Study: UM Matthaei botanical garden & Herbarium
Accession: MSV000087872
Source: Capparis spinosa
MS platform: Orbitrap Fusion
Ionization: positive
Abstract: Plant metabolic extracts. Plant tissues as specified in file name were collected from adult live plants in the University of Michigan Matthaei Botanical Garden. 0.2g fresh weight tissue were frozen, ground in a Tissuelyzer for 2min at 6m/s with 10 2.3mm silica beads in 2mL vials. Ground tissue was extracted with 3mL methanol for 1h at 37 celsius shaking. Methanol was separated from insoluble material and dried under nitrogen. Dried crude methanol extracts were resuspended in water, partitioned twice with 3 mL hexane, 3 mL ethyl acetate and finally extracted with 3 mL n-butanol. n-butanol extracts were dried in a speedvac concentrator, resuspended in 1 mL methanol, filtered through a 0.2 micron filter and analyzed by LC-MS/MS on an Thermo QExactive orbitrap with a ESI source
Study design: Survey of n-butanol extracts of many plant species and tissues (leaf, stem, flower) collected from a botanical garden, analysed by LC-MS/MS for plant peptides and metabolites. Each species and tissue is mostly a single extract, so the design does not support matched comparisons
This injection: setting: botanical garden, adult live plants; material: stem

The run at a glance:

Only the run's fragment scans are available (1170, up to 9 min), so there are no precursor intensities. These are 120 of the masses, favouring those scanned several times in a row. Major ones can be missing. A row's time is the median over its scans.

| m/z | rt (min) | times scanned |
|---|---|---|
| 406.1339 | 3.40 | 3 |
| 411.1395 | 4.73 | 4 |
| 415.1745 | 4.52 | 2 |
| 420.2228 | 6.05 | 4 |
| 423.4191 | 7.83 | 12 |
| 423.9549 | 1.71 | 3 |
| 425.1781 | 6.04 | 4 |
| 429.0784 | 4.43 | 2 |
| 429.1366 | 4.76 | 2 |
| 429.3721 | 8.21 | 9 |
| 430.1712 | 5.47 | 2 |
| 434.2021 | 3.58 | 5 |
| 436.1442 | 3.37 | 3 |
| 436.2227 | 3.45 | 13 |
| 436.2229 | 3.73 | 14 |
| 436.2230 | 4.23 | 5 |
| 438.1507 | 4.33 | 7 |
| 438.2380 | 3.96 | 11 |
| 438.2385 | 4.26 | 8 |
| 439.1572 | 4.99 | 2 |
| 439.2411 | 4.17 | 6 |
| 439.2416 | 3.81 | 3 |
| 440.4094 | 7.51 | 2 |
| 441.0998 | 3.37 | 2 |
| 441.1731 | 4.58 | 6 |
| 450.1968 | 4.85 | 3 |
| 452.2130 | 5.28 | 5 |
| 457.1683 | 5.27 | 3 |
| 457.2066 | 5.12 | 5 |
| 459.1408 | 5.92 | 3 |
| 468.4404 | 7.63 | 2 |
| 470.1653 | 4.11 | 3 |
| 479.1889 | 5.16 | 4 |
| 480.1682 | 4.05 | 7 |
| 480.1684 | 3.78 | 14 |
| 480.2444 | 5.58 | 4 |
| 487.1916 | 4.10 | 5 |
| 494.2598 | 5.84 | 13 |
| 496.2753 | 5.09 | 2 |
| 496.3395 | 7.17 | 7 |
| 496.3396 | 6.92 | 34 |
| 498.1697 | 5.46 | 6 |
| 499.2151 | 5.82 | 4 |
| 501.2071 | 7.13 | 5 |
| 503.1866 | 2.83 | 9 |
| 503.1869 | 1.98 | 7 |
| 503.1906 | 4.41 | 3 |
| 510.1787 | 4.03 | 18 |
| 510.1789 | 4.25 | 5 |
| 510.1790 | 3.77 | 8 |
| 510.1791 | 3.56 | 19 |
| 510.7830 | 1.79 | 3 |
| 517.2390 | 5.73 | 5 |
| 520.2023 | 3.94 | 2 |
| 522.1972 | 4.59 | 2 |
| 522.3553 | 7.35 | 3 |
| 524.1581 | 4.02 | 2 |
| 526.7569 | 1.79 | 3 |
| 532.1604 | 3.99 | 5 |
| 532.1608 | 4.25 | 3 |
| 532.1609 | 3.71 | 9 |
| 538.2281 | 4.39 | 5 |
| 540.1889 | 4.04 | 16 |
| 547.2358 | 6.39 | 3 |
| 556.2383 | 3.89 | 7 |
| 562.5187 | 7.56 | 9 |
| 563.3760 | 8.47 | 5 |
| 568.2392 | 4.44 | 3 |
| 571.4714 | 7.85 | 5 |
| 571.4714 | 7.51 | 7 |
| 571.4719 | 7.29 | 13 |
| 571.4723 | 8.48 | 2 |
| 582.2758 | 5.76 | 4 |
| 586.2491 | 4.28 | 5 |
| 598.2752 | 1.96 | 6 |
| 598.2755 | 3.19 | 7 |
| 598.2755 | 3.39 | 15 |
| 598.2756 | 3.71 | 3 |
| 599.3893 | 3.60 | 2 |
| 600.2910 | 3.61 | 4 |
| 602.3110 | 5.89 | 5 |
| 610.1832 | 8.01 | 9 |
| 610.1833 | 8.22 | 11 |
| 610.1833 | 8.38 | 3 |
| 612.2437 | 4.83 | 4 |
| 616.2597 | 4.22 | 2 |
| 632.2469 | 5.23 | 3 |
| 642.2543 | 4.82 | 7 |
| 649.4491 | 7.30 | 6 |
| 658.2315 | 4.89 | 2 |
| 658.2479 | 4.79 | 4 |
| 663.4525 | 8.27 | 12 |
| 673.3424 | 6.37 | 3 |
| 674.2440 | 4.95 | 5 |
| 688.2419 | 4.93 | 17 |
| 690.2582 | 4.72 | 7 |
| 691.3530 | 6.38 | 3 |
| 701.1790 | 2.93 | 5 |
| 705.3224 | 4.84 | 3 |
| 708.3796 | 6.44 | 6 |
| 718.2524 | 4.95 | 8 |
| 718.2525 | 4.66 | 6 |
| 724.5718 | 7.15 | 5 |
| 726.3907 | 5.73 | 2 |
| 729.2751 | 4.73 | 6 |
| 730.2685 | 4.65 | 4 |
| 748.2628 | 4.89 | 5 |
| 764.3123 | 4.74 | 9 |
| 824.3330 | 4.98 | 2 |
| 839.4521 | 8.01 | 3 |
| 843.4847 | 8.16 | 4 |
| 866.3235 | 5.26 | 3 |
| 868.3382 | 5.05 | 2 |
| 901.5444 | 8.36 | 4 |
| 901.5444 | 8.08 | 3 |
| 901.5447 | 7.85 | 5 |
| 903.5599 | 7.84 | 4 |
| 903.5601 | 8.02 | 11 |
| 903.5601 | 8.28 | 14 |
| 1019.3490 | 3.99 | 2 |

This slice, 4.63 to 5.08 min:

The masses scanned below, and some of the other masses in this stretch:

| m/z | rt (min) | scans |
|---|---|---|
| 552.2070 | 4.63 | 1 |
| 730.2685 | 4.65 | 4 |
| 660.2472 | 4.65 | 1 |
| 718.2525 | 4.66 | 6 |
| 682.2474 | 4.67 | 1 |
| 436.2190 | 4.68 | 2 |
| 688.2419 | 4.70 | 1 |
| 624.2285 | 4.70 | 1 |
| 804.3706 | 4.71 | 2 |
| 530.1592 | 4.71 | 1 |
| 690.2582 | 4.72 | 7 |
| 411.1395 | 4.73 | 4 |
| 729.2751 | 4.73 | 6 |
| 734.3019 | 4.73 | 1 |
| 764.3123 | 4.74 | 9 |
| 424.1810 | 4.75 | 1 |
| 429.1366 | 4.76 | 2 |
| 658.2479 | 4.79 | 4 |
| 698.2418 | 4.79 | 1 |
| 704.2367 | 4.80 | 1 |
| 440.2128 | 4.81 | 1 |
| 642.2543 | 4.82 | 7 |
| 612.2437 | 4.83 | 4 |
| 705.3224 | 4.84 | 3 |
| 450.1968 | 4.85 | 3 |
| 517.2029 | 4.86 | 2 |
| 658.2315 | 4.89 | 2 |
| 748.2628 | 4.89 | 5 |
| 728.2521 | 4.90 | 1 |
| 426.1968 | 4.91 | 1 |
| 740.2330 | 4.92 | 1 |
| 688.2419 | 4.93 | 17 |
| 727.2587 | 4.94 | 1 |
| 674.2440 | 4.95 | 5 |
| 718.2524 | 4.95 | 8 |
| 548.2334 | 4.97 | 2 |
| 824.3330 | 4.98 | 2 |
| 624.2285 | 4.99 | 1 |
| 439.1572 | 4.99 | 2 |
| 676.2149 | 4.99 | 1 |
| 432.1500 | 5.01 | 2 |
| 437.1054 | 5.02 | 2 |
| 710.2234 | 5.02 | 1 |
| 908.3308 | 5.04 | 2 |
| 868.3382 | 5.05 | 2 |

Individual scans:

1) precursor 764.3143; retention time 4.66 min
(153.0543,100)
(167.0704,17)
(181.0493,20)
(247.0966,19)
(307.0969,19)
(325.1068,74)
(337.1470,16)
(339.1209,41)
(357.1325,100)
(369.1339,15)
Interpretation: C37H50NO16+; most likely C37H46O16 as [M+NH4]+. No structure assigned.
Peak assignments:
  m/z 369.1339 C21H21O6+
  m/z 357.1325 C20H21O6+
  m/z 339.1209 C20H19O5+
  m/z 337.1470 C24H19NO+•
  m/z 325.1068 C19H17O5+
  m/z 307.0969 C19H15O4+
  m/z 247.0966 C14H15O4+
  m/z 181.0493 C9H9O4+
  m/z 167.0704 C9H11O3+
  m/z 153.0543 C8H9O3+
Ranked candidates for C37H46O16 [M+NH4]+:
  COc1cc(C(O)C(CO)Oc2c(OC)cc(C3Oc4c(OC)cc(C=CCO)cc4C3COC3OC(CO)C(O)C(O)C3O)cc2OC)ccc1O 0.12
  COc1cc(C(O)C(CO)Oc2c(OC)cc(C3Oc4c(OC)cc(C=CCO)cc4C3CO)cc2OC)ccc1OC1OC(CO)C(O)C(O)C1O (in silico) 0.03
  other 0.85

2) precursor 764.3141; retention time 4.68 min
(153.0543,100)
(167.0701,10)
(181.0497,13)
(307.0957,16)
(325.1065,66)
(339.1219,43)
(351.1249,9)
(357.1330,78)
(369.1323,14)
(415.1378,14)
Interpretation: C37H50NO16+; most likely C37H46O16 as [M+NH4]+. No structure assigned. Class: 2-arylbenzofuran flavonoids.
Peak assignments:
  m/z 415.1378 C22H23O8+
  m/z 369.1323 C21H21O6+
  m/z 357.1330 C20H21O6+
  m/z 339.1219 C20H19O5+
  m/z 325.1065 C19H17O5+
  m/z 307.0957 C19H15O4+
  m/z 181.0497 C9H9O4+
  m/z 167.0701 C9H11O3+
  m/z 153.0543 C8H9O3+
Ranked candidates for C37H46O16 [M+NH4]+:
  COc1cc(C(O)C(CO)Oc2c(OC)cc(C3Oc4c(OC)cc(C=CCO)cc4C3COC3OC(CO)C(O)C(O)C3O)cc2OC)ccc1O 0.12
  COc1cc(C(O)C(CO)Oc2c(OC)cc(C3Oc4c(OC)cc(C=CCO)cc4C3CO)cc2OC)ccc1OC1OC(CO)C(O)C(O)C1O (in silico) 0.03
  other 0.85

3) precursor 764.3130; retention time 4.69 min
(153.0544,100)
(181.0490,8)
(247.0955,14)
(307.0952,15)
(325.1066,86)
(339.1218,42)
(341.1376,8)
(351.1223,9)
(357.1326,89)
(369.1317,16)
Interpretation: Tentatively COc1cc(C(O)C(CO)Oc2c(OC)cc(C3Oc4c(OC)cc(C=CCO)cc4C3COC3OC(CO)C(O)C(O)C3O)cc2OC)ccc1O or a related isomer (C37H46O16, [M+NH4]+). Class: 2-arylbenzofuran flavonoids.
Peak assignments:
  m/z 369.1317 C21H21O6+
  m/z 357.1326 C20H21O6+
  m/z 351.1223 C21H19O5+
  m/z 341.1376 C20H21O5+
  m/z 339.1218 C20H19O5+
  m/z 325.1066 C19H17O5+
  m/z 307.0952 C19H15O4+
  m/z 247.0955 C14H15O4+
  m/z 181.0490 C9H9O4+
  m/z 153.0544 C8H9O3+
Ranked candidates for C37H46O16 [M+NH4]+:
  COc1cc(C(O)C(CO)Oc2c(OC)cc(C3Oc4c(OC)cc(C=CCO)cc4C3COC3OC(CO)C(O)C(O)C3O)cc2OC)ccc1O 0.13
  COc1cc(C(O)C(CO)Oc2c(OC)cc(C3Oc4c(OC)cc(C=CCO)cc4C3CO)cc2OC)ccc1OC1OC(CO)C(O)C(O)C1O (in silico) 0.03
  other 0.84

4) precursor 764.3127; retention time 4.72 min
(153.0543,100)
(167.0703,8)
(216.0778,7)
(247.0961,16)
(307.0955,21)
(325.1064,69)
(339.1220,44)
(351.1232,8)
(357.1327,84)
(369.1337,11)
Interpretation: Tentatively COc1cc(C(O)C(CO)Oc2c(OC)cc(C3Oc4c(OC)cc(C=CCO)cc4C3COC3OC(CO)C(O)C(O)C3O)cc2OC)ccc1O or a related isomer (C37H46O16, [M+NH4]+). Class: 2-arylbenzofuran flavonoids.
Peak assignments:
  m/z 369.1337 C21H21O6+
  m/z 357.1327 C20H21O6+
  m/z 351.1232 C21H19O5+
  m/z 339.1220 C20H19O5+
  m/z 325.1064 C19H17O5+
  m/z 307.0955 C19H15O4+
  m/z 247.0961 C14H15O4+
  m/z 167.0703 C9H11O3+
  m/z 153.0543 C8H9O3+
Ranked candidates for C37H46O16 [M+NH4]+:
  COc1cc(C(O)C(CO)Oc2c(OC)cc(C3Oc4c(OC)cc(C=CCO)cc4C3COC3OC(CO)C(O)C(O)C3O)cc2OC)ccc1O 0.13
  COc1cc(C(O)C(CO)Oc2c(OC)cc(C3Oc4c(OC)cc(C=CCO)cc4C3CO)cc2OC)ccc1OC1OC(CO)C(O)C(O)C1O (in silico) 0.03
  other 0.84

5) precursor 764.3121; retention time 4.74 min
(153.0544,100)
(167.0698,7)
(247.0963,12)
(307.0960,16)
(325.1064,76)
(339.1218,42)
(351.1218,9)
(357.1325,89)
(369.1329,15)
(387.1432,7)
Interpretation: Tentatively COc1cc(C(O)C(CO)Oc2c(OC)cc(C3Oc4c(OC)cc(C=CCO)cc4C3COC3OC(CO)C(O)C(O)C3O)cc2OC)ccc1O or a related isomer (C37H46O16, [M+NH4]+). Class: 2-arylbenzofuran flavonoids.
Peak assignments:
  m/z 387.1432 C21H23O7+
  m/z 369.1329 C21H21O6+
  m/z 357.1325 C20H21O6+
  m/z 351.1218 C21H19O5+
  m/z 339.1218 C20H19O5+
  m/z 325.1064 C19H17O5+
  m/z 307.0960 C19H15O4+
  m/z 247.0963 C14H15O4+
  m/z 167.0698 C9H11O3+
  m/z 153.0544 C8H9O3+
Ranked candidates for C37H46O16 [M+NH4]+:
  COc1cc(C(O)C(CO)Oc2c(OC)cc(C3Oc4c(OC)cc(C=CCO)cc4C3COC3OC(CO)C(O)C(O)C3O)cc2OC)ccc1O 0.13
  COc1cc(C(O)C(CO)Oc2c(OC)cc(C3Oc4c(OC)cc(C=CCO)cc4C3CO)cc2OC)ccc1OC1OC(CO)C(O)C(O)C1O (in silico) 0.03
  other 0.84

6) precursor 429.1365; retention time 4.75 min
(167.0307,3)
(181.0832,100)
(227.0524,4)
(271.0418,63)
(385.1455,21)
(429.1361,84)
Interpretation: C17H26NaO11+; most likely C17H26O11 as [M+Na]+. No structure assigned.
Peak assignments:
  m/z 429.1361 precursor
  m/z 385.1455 C16H26NaO9+ (loss of CO2)
  m/z 271.0418 C9H12NaO8+
  m/z 227.0524 C8H12NaO6+
  m/z 181.0832 C8H14NaO3+

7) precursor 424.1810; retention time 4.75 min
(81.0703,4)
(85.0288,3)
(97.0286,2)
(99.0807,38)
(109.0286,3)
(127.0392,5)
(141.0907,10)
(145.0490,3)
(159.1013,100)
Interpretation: Comes out with scan 6, and together they fit one molecule, C17H26O11, as [M+Na]+ there and [M+NH4]+ here. So this ion is probably C17H30NO11+.
Peak assignments:
  m/z 159.1013 C8H15O3+
  m/z 141.0907 C8H13O2+
  m/z 127.0392 C6H7O3+
  m/z 99.0807 C6H11O+

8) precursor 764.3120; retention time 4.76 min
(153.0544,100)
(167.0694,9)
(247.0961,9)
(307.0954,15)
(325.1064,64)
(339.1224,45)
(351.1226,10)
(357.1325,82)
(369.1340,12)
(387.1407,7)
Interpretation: Tentatively COc1cc(C(O)C(CO)Oc2c(OC)cc(C3Oc4c(OC)cc(C=CCO)cc4C3COC3OC(CO)C(O)C(O)C3O)cc2OC)ccc1O or a related isomer (C37H46O16, [M+NH4]+). Class: 2-arylbenzofuran flavonoids.
Peak assignments:
  m/z 369.1340 C21H21O6+
  m/z 357.1325 C20H21O6+
  m/z 351.1226 C21H19O5+
  m/z 339.1224 C20H19O5+
  m/z 325.1064 C19H17O5+
  m/z 307.0954 C19H15O4+
  m/z 247.0961 C14H15O4+
  m/z 167.0694 C9H11O3+
  m/z 153.0544 C8H9O3+
Ranked candidates for C37H46O16 [M+NH4]+:
  COc1cc(C(O)C(CO)Oc2c(OC)cc(C3Oc4c(OC)cc(C=CCO)cc4C3COC3OC(CO)C(O)C(O)C3O)cc2OC)ccc1O 0.13
  COc1cc(C(O)C(CO)Oc2c(OC)cc(C3Oc4c(OC)cc(C=CCO)cc4C3CO)cc2OC)ccc1OC1OC(CO)C(O)C(O)C1O (in silico) 0.03
  other 0.84

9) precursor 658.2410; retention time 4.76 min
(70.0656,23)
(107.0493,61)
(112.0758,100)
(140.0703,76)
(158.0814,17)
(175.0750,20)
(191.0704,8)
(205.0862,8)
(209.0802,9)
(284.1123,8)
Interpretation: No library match. Ranked ion formulas (unconfirmed): C38H37NNaO8+, score 0.11. Low-mass fragments fit 158.0814 C7H12NO3+, 112.0758 C6H10NO+, 107.0493 C7H7O+, 70.0656 C4H8N+. Possible markers: 70.0656 (proline immonium).

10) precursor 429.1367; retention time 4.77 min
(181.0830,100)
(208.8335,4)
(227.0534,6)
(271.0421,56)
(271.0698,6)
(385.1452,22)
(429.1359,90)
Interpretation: C17H26NaO11+; most likely C17H26O11 as [M+Na]+. No structure assigned.
Peak assignments:
  m/z 429.1359 precursor
  m/z 385.1452 C16H26NaO9+ (loss of CO2)
  m/z 271.0421 C9H12NaO8+
  m/z 227.0534 C8H12NaO6+
  m/z 181.0830 C8H14NaO3+

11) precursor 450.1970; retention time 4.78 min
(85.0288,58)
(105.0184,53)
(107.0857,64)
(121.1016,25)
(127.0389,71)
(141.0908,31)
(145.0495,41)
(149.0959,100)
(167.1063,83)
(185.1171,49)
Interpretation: C19H32NO11+; most likely C19H28O11 as [M+NH4]+. No structure assigned.
Peak assignments:
  m/z 185.1171 C10H17O3+
  m/z 167.1063 C10H15O2+
  m/z 149.0959 C10H13O+
  m/z 145.0495 C6H9O4+
  m/z 141.0908 C8H13O2+
  m/z 127.0389 C6H7O3+
  m/z 121.1016 C9H13+
  m/z 107.0857 C8H11+
  m/z 105.0184 C3H5O4+
  m/z 85.0288 C4H5O2+

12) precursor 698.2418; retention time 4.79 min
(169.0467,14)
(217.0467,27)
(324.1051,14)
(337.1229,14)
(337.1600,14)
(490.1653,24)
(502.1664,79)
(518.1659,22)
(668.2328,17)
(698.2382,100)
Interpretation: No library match. Ranked ion formulas (unconfirmed): C33H41NNaO14+, score 0.26. Precursor loses CH2O to 668.2328.

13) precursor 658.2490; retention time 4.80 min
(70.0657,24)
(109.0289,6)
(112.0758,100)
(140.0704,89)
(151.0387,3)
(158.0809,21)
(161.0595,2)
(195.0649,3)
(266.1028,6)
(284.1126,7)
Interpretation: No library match. Ranked ion formulas (unconfirmed): C33H40NO13+, score 0.53. If C33H40NO13+: assigned product ions: 284.1126 C13H18NO6+, 266.1028 C13H16NO5+, 158.0809 C7H12NO3+, 109.0289 C6H5O2+.

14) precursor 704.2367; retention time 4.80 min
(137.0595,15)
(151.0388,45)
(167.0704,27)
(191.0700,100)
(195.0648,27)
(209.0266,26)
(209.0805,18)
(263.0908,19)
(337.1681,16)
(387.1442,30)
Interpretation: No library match. Ranked ion formulas (unconfirmed): C23H47NO21P+, score 0.12.

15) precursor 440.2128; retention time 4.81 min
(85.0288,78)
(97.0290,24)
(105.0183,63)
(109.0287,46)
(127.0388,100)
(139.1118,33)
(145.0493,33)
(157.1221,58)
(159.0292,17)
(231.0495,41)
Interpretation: C18H34NO11+; most likely C18H30O11 as [M+NH4]+. No structure assigned.
Peak assignments:
  m/z 231.0495 C9H11O7+
  m/z 159.0292 C6H7O5+
  m/z 157.1221 C9H17O2+
  m/z 145.0493 C6H9O4+
  m/z 139.1118 C9H15O+
  m/z 127.0388 C6H7O3+
  m/z 109.0287 C6H5O2+
  m/z 105.0183 C3H5O4+
  m/z 97.0290 C5H5O2+
  m/z 85.0288 C4H5O2+

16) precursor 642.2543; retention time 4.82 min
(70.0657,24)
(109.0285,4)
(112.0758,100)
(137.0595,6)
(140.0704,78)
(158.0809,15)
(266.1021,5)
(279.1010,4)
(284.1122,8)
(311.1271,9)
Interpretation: Best ion formula, uncertain: C33H40NO12+.
Peak assignments:
  m/z 311.1271 C19H19O4+
  m/z 284.1122 C13H18NO6+
  m/z 279.1010 C18H15O3+
  m/z 266.1021 C13H16NO5+
  m/z 158.0809 C7H12NO3+
  m/z 140.0704 C7H10NO2+
  m/z 137.0595 C8H9O2+
  m/z 112.0758 C6H10NO+
  m/z 109.0285 C6H5O2+
  m/z 70.0657 C4H8N+

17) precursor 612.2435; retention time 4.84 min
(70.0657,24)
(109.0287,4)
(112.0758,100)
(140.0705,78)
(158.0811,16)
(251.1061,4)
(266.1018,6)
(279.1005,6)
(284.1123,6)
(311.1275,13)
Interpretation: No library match. Ranked ion formulas (unconfirmed): C32H38NO11+, score 0.54. If C32H38NO11+: peaks explained: 311.1275 C19H19O4+, 284.1123 C13H18NO6+, 279.1005 C18H15O3+, 266.1018 C13H16NO5+, 158.0811 C7H12NO3+, 109.0287 C6H5O2+.

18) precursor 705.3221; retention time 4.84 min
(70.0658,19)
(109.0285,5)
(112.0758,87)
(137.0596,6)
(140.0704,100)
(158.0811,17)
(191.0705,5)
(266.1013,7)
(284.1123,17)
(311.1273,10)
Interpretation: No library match. Ranked ion formulas (unconfirmed): C35H49N2O13+, score 0.09. Low-mass fragments fit 158.0811 C7H12NO3+, 140.0704 C7H10NO2+, 112.0758 C6H10NO+, 70.0658 C4H8N+. Possible markers: 70.0658 (proline immonium).

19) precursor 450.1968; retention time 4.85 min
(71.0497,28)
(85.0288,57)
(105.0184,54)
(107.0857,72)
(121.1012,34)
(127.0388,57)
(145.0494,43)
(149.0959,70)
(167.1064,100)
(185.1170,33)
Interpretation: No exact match. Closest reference: jasminoside R, CC1=C(C(=O)OC2OC(COC3OC(CO)C(O)C(O)C3O)C(O)C(O)C2O)C(C)(C)CC=C1 ([M+NH4]+ 508.2389), shifted by -58.0419 (-C3H6O). Ion C19H32NO11+, neutral C19H28O11. Treat the relationship as a lead only.
Peak assignments:
  m/z 167.1064 C10H15O2+
  m/z 149.0959 C10H13O+
  m/z 145.0494 C6H9O4+
  m/z 127.0388 C6H7O3+
  m/z 121.1012 C9H13+
  m/z 107.0857 C8H11+
  m/z 105.0184 C3H5O4+
  m/z 85.0288 C4H5O2+
  m/z 71.0497 C4H7O+

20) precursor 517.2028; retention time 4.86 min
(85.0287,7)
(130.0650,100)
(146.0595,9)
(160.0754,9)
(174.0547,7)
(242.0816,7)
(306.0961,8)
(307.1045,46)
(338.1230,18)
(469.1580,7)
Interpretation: Tentatively O=C(O)Cc1cn(C2OC(CO)C(O)C(O)C2OC2OC(CO)C(O)C(O)C2O)c2ccccc12 or a related isomer (C22H29NO12, [M+NH4]+).
Peak assignments:
  m/z 338.1230 C16H20NO7+
  m/z 307.1045 C15H17NO6+•
  m/z 306.0961 C15H16NO6+
  m/z 242.0816 C14H12NO3+
  m/z 174.0547 C10H8NO2+
  m/z 160.0754 C10H10NO+
  m/z 146.0595 C9H8NO+
  m/z 130.0650 C9H8N+
  m/z 85.0287 C4H5O2+

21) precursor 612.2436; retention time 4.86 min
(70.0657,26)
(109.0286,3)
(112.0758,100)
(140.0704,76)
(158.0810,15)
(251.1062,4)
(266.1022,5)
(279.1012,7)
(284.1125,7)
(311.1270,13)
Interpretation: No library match. Ranked ion formulas (unconfirmed): C32H38NO11+, score 0.50. Low-mass fragments fit 158.0810 C7H12NO3+, 140.0704 C7H10NO2+, 112.0758 C6H10NO+, 70.0657 C4H8N+. Possible markers: 70.0657 (proline immonium).

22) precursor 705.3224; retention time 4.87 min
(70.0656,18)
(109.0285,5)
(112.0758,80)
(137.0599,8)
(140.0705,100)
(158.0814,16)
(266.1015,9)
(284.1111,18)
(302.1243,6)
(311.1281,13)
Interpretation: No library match. Ranked ion formulas (unconfirmed): C35H49N2O13+, score 0.16. Low-mass fragments fit 158.0814 C7H12NO3+, 140.0705 C7H10NO2+, 112.0758 C6H10NO+, 109.0285 C6H5O2+, 70.0656 C4H8N+. Possible markers: 70.0656 (proline immonium).

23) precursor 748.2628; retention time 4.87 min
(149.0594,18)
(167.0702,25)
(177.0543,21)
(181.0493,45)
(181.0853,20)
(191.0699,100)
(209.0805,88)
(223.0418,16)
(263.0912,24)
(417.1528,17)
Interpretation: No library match. Ranked ion formulas (unconfirmed): C32H46NO19+, score 0.17; C39H42NO14+, score 0.12.

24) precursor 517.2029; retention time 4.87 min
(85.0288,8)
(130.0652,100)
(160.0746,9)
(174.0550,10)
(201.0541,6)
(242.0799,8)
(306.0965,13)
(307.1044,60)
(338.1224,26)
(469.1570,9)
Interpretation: Tentatively O=C(O)Cc1cn(C2OC(CO)C(O)C(O)C2OC2OC(CO)C(O)C(O)C2O)c2ccccc12 or a related isomer (C22H29NO12, [M+NH4]+).
Peak assignments:
  m/z 338.1224 C16H20NO7+
  m/z 307.1044 C15H17NO6+•
  m/z 306.0965 C15H16NO6+
  m/z 242.0799 C14H12NO3+
  m/z 201.0541 C12H9O3+
  m/z 174.0550 C10H8NO2+
  m/z 160.0746 C10H10NO+
  m/z 130.0652 C9H8N+
  m/z 85.0288 C4H5O2+

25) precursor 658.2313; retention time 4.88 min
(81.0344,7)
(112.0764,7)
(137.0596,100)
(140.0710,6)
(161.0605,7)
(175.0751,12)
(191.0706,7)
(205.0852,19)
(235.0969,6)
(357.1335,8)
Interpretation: Best ion formula, uncertain: C33H40NO11S+.
Peak assignments:
  m/z 357.1335 C20H21O6+
  m/z 235.0969 C13H15O4+
  m/z 205.0852 C12H13O3+
  m/z 191.0706 C11H11O3+
  m/z 175.0751 C11H11O2+
  m/z 140.0710 C7H10NO2+
  m/z 137.0596 C8H9O2+
  m/z 112.0764 C6H10NO+
  m/z 81.0344 C5H5O+

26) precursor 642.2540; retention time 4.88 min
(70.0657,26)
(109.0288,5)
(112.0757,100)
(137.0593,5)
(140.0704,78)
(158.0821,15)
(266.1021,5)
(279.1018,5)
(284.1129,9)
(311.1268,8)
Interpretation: Best ion formula, uncertain: C33H40NO12+.
Peak assignments:
  m/z 311.1268 C19H19O4+
  m/z 284.1129 C13H18NO6+
  m/z 279.1018 C18H15O3+
  m/z 266.1021 C13H16NO5+
  m/z 140.0704 C7H10NO2+
  m/z 137.0593 C8H9O2+
  m/z 112.0757 C6H10NO+
  m/z 109.0288 C6H5O2+
  m/z 70.0657 C4H8N+

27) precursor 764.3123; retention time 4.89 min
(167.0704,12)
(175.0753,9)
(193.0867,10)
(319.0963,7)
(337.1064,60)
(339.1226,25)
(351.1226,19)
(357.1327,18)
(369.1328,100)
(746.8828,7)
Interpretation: C37H50NO16+; most likely C37H46O16 as [M+NH4]+. No structure assigned.
Peak assignments:
  m/z 369.1328 C21H21O6+
  m/z 357.1327 C20H21O6+
  m/z 351.1226 C21H19O5+
  m/z 339.1226 C20H19O5+
  m/z 337.1064 C20H17O5+
  m/z 319.0963 C20H15O4+
  m/z 193.0867 C11H13O3+
  m/z 175.0753 C11H11O2+
  m/z 167.0704 C9H11O3+

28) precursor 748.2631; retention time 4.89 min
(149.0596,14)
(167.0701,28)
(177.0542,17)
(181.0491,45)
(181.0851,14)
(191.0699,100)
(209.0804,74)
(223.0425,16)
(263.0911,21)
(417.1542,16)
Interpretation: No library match. Ranked ion formulas (unconfirmed): C36H46NO14S+, score 0.48; C32H46NO19+, score 0.11.

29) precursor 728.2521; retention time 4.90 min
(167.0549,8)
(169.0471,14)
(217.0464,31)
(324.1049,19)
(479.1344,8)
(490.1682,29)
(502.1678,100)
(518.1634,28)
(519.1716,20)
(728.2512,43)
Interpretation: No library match. Ranked ion formulas (unconfirmed): C34H43NNaO15+, score 0.44.

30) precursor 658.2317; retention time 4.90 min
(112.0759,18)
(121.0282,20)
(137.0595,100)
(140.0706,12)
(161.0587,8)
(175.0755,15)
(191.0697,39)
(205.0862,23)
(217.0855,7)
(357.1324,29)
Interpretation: Best ion formula, uncertain: C27H41NNaO16+. This ion alone may not settle the call.
Peak assignments:
  m/z 357.1324 C20H21O6+
  m/z 217.0855 C13H13O3+
  m/z 205.0862 C12H13O3+
  m/z 191.0697 C11H11O3+
  m/z 175.0755 C11H11O2+
  m/z 161.0587 C10H9O2+
  m/z 140.0706 C7H10NO2+
  m/z 137.0595 C8H9O2+
  m/z 121.0282 C7H5O2+
  m/z 112.0759 C6H10NO+

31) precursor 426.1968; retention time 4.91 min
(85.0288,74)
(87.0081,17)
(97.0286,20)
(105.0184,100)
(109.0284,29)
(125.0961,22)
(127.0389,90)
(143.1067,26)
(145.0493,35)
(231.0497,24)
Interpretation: C17H32NO11+; most likely C17H28O11 as [M+NH4]+. No structure assigned. Class: Fatty Acyls.
Peak assignments:
  m/z 231.0497 C9H11O7+
  m/z 145.0493 C6H9O4+
  m/z 143.1067 C8H15O2+
  m/z 127.0389 C6H7O3+
  m/z 125.0961 C8H13O+
  m/z 109.0284 C6H5O2+
  m/z 105.0184 C3H5O4+
  m/z 97.0286 C5H5O2+
  m/z 87.0081 C3H3O3+
  m/z 85.0288 C4H5O2+

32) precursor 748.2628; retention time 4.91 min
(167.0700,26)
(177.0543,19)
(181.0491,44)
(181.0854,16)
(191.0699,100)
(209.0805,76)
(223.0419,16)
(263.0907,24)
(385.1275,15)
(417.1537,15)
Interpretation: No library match. Ranked ion formulas (unconfirmed): C25H51NO22P+, score 0.18; C32H46NO19+, score 0.12.

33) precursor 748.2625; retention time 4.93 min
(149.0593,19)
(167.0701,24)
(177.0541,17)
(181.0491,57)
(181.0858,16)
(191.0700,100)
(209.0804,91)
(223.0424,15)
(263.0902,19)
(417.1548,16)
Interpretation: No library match. Ranked ion formulas (unconfirmed): C36H46NO14S+, score 0.41; C32H46NO19+, score 0.10; C39H42NO14+, score 0.09.

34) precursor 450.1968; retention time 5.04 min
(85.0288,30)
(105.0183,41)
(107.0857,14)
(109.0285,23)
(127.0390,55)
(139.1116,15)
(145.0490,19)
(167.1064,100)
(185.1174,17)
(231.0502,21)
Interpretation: C19H32NO11+; most likely C19H28O11 as [M+NH4]+. No structure assigned.
Peak assignments:
  m/z 231.0502 C9H11O7+
  m/z 185.1174 C10H17O3+
  m/z 167.1064 C10H15O2+
  m/z 145.0490 C6H9O4+
  m/z 139.1116 C9H15O+
  m/z 127.0390 C6H7O3+
  m/z 109.0285 C6H5O2+
  m/z 107.0857 C8H11+
  m/z 105.0183 C3H5O4+
  m/z 85.0288 C4H5O2+

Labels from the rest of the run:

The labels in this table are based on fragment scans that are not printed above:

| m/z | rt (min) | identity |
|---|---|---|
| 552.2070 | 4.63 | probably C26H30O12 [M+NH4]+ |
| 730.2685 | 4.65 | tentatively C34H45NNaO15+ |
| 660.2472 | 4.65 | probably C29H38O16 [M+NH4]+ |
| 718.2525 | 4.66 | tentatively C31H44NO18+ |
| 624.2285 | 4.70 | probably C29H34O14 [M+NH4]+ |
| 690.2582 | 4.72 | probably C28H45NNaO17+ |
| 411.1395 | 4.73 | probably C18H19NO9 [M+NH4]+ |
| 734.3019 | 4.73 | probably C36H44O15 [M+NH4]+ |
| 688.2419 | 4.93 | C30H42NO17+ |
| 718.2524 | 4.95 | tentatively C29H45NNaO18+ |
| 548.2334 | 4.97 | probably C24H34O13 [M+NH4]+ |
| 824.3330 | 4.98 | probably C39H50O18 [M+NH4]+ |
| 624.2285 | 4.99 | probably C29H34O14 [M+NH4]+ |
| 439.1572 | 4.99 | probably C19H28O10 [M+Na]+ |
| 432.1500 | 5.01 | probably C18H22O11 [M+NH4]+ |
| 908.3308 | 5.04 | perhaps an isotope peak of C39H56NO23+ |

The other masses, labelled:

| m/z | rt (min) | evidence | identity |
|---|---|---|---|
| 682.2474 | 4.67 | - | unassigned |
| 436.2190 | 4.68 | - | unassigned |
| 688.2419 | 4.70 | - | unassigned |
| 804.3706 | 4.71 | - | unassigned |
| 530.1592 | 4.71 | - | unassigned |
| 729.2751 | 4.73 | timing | probably [M+H-H2O]+ of the molecule that gives 764.3123 (C37H46O16) |
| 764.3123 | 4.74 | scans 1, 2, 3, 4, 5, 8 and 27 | tentatively COc1cc(C(O)C(CO)Oc2c(OC)cc(C3Oc4c(OC)cc(C=CCO)cc4C3COC3OC(CO)C(O)C(O)C3O)cc2OC)ccc1O or an isomer, C37H46O16 [M+NH4]+ |
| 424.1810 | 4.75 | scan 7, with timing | probably [M+NH4]+ of the molecule that gives 429.1366 (C17H26O11) |
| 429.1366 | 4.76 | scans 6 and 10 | probably C17H26O11 [M+Na]+ |
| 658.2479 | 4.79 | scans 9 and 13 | unassigned |
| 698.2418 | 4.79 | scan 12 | unassigned |
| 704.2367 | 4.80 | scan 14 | unassigned |
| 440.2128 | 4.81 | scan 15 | probably C18H30O11 [M+NH4]+ |
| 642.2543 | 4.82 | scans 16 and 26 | tentatively C33H40NO12+ |
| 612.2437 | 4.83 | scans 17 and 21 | unassigned |
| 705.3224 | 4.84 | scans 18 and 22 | unassigned |
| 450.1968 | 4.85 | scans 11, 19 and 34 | probably C19H28O11 [M+NH4]+ |
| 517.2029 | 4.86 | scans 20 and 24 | tentatively O=C(O)Cc1cn(C2OC(CO)C(O)C(O)C2OC2OC(CO)C(O)C(O)C2O)c2ccccc12 or an isomer, C22H29NO12 [M+NH4]+ |
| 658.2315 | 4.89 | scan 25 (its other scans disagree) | tentatively C33H40NO11S+ |
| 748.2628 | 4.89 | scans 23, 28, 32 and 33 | unassigned |
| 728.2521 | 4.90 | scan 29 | unassigned |
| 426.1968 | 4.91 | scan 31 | probably C17H28O11 [M+NH4]+ |
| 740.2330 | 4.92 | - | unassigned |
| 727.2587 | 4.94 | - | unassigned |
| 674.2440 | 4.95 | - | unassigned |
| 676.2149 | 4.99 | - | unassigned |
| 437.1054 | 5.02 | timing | probably [M+Na]+ of the molecule that gives 432.1500 (C18H22O11) |
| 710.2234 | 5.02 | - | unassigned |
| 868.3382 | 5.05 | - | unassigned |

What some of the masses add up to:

- At 4.74 min, 2 masses probably come from one molecule, tentatively COc1cc(C(O)C(CO)Oc2c(OC)cc(C3Oc4c(OC)cc(C=CCO)cc4C3COC3OC(CO)C(O)C(O)C3O)cc2OC)ccc1O or an isomer (C37H46O16): 764.3123 [M+NH4]+ and 729.2751 [M+H-H2O]+.
- At 4.76 min, 2 masses probably come from one molecule, C17H26O11: 429.1366 [M+Na]+ and 424.1810 [M+NH4]+.
- At 5.01 min, 2 masses probably come from one molecule, C18H22O11: 432.1500 [M+NH4]+ and 437.1054 [M+Na]+.